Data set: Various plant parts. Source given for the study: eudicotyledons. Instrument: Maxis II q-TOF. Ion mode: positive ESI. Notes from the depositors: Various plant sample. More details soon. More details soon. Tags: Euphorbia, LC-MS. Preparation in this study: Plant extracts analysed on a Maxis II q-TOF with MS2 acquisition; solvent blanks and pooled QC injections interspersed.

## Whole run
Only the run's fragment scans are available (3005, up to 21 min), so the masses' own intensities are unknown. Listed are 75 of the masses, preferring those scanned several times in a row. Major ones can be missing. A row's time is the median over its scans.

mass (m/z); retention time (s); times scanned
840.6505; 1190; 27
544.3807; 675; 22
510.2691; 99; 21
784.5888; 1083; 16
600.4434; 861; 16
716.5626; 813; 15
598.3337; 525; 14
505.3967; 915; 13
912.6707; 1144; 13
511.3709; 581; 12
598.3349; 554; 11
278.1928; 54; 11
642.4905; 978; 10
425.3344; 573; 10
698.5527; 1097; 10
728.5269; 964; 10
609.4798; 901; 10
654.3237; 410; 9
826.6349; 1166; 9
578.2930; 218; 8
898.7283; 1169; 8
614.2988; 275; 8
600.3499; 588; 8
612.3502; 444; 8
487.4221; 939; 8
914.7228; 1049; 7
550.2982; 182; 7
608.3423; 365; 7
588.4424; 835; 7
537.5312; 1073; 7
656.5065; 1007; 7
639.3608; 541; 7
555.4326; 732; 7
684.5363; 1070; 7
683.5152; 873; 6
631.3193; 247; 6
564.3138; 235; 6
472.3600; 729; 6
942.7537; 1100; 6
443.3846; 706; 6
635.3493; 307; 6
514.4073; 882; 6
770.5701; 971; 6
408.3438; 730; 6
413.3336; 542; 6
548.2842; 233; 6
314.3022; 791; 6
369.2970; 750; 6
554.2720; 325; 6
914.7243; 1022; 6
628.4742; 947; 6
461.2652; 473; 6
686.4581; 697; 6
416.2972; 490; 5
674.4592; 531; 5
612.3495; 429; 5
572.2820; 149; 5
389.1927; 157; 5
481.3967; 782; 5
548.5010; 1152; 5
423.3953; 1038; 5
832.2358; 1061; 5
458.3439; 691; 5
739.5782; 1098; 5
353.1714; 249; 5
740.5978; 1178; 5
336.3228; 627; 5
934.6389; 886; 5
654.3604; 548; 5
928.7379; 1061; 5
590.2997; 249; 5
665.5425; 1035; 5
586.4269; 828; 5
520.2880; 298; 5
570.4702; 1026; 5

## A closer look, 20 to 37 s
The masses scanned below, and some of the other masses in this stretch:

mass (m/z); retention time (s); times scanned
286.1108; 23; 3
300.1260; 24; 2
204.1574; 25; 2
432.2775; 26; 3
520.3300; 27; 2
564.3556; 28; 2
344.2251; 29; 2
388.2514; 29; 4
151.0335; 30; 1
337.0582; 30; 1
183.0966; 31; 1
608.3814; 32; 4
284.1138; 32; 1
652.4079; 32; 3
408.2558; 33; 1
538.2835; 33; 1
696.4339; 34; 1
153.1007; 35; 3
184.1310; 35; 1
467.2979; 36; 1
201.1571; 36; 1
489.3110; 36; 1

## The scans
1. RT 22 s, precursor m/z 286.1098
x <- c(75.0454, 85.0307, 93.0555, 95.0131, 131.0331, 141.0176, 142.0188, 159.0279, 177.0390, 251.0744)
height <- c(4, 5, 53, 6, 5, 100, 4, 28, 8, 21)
Ion C9H20NO9+, likely [M+NH4]+ of C9H16O9; structure open. Estimated probability 0.95.

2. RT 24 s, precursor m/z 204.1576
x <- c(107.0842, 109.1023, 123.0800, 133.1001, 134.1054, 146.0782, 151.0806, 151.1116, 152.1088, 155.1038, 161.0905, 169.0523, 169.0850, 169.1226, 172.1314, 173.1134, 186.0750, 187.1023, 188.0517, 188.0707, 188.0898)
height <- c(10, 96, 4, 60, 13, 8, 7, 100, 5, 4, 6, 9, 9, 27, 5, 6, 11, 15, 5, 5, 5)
Tentative composition C10H22NO3+. Estimated probability 0.70.

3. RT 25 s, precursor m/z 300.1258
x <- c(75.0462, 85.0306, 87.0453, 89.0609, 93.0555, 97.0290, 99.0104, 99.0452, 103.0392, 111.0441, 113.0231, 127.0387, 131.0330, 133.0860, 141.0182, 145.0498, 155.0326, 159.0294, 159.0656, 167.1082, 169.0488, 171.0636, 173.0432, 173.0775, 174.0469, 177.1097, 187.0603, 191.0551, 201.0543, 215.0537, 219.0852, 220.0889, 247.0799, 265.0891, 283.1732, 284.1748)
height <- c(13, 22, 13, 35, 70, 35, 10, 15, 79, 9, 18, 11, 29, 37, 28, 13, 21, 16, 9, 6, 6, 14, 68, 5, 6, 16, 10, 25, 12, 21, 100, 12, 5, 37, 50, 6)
Losses from the precursor: H2O + NH3 to 265.0891. Small ions: 89.0609 C4H9O2+, 87.0453 C4H7O2+. Possible markers: 89.0609 (polyethylene glycol unit). Candidate ion formulas, none certain: C14H22NO4S+, score 0.52. The first would be C14H21NO4S as [M+H]+.

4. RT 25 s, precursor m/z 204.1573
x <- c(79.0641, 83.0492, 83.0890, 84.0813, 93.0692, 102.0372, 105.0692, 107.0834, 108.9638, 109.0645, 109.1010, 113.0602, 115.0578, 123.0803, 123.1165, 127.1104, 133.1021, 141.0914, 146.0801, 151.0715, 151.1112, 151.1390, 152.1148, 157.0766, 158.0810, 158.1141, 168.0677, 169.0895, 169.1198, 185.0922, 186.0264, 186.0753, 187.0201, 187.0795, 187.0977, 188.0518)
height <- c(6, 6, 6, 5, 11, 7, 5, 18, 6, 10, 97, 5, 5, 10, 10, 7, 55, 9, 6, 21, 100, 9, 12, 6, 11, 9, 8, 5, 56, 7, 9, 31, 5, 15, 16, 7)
Losses from the precursor: H2O + NH3 to 169.1198. Tentative composition C10H22NO3+. A better scan would help confirm this. Estimated probability 0.69.

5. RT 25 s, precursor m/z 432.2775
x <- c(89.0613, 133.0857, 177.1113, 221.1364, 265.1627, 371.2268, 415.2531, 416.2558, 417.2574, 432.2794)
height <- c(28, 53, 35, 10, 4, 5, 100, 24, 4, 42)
Losses from the precursor: NH3 to 415.2531. [M+NH4]+ of C18H38O10, probably Nonaethylene glycol, OCCOCCOCCOCCOCCOCCOCCOCCOCCO. Estimated probability 0.87.
Chance of each structure for C18H38O10 [M+NH4]+:
- Nonaethylene glycol, OCCOCCOCCOCCOCCOCCOCCOCCOCCO: 0.87
- not listed: 0.13

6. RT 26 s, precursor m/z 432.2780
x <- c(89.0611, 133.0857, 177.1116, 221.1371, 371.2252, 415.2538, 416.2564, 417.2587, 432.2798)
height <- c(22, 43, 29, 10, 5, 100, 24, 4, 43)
Losses from the precursor: NH3 to 415.2538. [M+NH4]+ of C18H38O10, probably Nonaethylene glycol, OCCOCCOCCOCCOCCOCCOCCOCCOCCO. Estimated probability 0.87.
Chance of each structure for C18H38O10 [M+NH4]+:
- Nonaethylene glycol, OCCOCCOCCOCCOCCOCCOCCOCCOCCO: 0.87
- not listed: 0.13

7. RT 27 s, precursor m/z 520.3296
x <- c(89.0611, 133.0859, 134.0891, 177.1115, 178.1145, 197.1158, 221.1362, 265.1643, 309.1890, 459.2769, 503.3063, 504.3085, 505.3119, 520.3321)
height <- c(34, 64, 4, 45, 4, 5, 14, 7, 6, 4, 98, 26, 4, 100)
Losses from the precursor: NH3 to 503.3063. [M+NH4]+ of C22H46O12, probably undecaethylene glycol, OCCOCCOCCOCCOCCOCCOCCOCCOCCOCCOCCO. Estimated probability 0.86.
Chance of each structure for C22H46O12 [M+NH4]+:
- undecaethylene glycol, OCCOCCOCCOCCOCCOCCOCCOCCOCCOCCOCCO: 0.86
- not listed: 0.14

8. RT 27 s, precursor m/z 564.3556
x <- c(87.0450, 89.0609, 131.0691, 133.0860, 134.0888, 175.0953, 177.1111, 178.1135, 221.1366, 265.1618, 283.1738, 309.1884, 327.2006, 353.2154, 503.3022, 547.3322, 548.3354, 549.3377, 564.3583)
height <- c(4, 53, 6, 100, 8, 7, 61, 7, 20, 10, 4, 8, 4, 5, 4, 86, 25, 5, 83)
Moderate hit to dodecaethylene glycol, OCCOCCOCCOCCOCCOCCOCCOCCOCCOCCOCCOCCO; C24H50O13 as [M+NH4]+. The formula is firmer than the structure.

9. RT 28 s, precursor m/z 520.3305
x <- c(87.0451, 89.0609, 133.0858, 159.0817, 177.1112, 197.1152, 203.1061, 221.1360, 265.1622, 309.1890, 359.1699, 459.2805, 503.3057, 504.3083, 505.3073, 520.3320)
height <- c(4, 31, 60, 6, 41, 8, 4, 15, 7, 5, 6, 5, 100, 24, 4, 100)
Losses from the precursor: NH3 to 503.3057. [M+NH4]+ of C22H46O12, probably undecaethylene glycol, OCCOCCOCCOCCOCCOCCOCCOCCOCCOCCOCCO. Estimated probability 0.85. Class: Organooxygen compounds.
Chance of each structure for C22H46O12 [M+NH4]+:
- undecaethylene glycol, OCCOCCOCCOCCOCCOCCOCCOCCOCCOCCOCCO: 0.85
- not listed: 0.15

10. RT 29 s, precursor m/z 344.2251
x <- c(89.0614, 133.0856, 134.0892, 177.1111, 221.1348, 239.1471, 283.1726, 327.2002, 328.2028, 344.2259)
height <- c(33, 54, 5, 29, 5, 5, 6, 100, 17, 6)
C14H30O8, seen as [M+NH4]+; assigned to heptaethylene glycol, OCCOCCOCCOCCOCCOCCOCCO. Estimated probability 0.97. Class: Organooxygen compounds.
Chance of each structure for C14H30O8 [M+NH4]+:
- heptaethylene glycol, OCCOCCOCCOCCOCCOCCOCCO: 0.97
- not listed: 0.03

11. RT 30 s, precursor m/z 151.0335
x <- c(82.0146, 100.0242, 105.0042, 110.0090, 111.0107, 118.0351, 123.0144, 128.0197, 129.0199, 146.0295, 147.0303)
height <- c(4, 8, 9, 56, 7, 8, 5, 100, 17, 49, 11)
Reads as magnesium adduct ion (MgC5H7N2O2+). Estimated probability 0.56.

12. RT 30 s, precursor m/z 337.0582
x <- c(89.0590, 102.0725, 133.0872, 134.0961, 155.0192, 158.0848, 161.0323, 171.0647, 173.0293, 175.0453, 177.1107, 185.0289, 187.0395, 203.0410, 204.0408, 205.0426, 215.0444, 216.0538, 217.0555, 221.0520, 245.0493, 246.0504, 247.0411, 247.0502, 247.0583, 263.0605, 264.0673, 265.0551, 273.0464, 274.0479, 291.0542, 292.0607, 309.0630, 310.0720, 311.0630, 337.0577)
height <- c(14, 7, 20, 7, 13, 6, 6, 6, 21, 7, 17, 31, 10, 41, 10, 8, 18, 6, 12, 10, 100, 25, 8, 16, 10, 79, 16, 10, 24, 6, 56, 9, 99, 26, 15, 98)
Losses from the precursor: CO to 309.0630, CH2O2 to 291.0542. Small ions: 89.0590 C4H9O2+.

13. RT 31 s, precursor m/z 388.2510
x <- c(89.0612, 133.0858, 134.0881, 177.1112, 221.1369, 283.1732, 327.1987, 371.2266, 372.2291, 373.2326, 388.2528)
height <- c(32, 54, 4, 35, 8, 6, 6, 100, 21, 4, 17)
Losses from the precursor: NH3 to 371.2266. [M+NH4]+ of C16H34O9, probably Octaethylene glycol, OCCOCCOCCOCCOCCOCCOCCOCCO. A better scan would help confirm this. Estimated probability 0.85.
Chance of each structure for C16H34O9 [M+NH4]+:
- Octaethylene glycol, OCCOCCOCCOCCOCCOCCOCCOCCO: 0.85
- not listed: 0.15

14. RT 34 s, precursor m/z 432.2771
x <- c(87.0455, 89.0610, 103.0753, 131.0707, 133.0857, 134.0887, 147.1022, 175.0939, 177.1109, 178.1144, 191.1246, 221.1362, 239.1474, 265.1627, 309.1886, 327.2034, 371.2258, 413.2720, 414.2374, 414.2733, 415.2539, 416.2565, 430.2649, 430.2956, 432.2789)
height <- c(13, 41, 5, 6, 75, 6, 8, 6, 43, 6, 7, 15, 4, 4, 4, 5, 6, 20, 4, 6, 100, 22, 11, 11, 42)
[M+NH4]+ of C18H38O10, probably Nonaethylene glycol, OCCOCCOCCOCCOCCOCCOCCOCCOCCO. Estimated probability 0.84.
Chance of each structure for C18H38O10 [M+NH4]+:
- Nonaethylene glycol, OCCOCCOCCOCCOCCOCCOCCOCCOCCO: 0.84
- not listed: 0.16

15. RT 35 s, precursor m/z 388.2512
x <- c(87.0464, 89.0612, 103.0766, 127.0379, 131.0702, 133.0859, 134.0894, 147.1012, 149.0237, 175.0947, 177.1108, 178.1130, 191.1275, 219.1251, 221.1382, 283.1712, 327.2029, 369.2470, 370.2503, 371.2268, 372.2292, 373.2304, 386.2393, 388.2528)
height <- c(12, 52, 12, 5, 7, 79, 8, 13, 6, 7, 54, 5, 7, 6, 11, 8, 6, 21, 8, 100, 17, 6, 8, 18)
Losses from the precursor: NH3 to 371.2268. [M+NH4]+ of C16H34O9, probably Octaethylene glycol, OCCOCCOCCOCCOCCOCCOCCOCCO. Estimated probability 0.87.
Chance of each structure for C16H34O9 [M+NH4]+:
- Octaethylene glycol, OCCOCCOCCOCCOCCOCCOCCOCCO: 0.87
- not listed: 0.13

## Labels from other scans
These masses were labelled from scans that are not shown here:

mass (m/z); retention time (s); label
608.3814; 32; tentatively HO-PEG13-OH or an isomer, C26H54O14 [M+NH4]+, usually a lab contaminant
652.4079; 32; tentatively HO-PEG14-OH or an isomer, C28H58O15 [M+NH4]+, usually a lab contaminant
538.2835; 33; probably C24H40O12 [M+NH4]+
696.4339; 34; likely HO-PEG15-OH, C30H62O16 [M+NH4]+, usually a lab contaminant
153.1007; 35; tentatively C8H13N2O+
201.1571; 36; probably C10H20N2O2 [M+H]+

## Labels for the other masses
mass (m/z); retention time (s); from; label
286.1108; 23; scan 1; probably C9H16O9 [M+NH4]+
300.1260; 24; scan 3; unlabelled
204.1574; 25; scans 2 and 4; tentatively C10H22NO3+
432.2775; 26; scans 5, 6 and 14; likely Nonaethylene glycol, C18H38O10 [M+NH4]+, usually a lab contaminant
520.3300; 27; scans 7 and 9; likely undecaethylene glycol, C22H46O12 [M+NH4]+, usually a lab contaminant
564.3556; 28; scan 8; tentatively dodecaethylene glycol or an isomer, C24H50O13 [M+NH4]+, usually a lab contaminant
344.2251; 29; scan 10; heptaethylene glycol, C14H30O8 [M+NH4]+, usually a lab contaminant
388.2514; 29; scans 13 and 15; likely Octaethylene glycol, C16H34O9 [M+NH4]+, usually a lab contaminant
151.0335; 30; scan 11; probably a magnesium adduct ion
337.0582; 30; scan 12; unlabelled
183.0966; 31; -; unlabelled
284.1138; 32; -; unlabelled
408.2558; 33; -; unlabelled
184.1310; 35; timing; probably [M+H-NH3]+ of the molecule that gives 201.1571 (C10H20N2O2)
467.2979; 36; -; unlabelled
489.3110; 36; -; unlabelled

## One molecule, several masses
- At 36 s, 2 masses probably come from one molecule, C10H20N2O2: 201.1571 [M+H]+ and 184.1310 [M+H-NH3]+.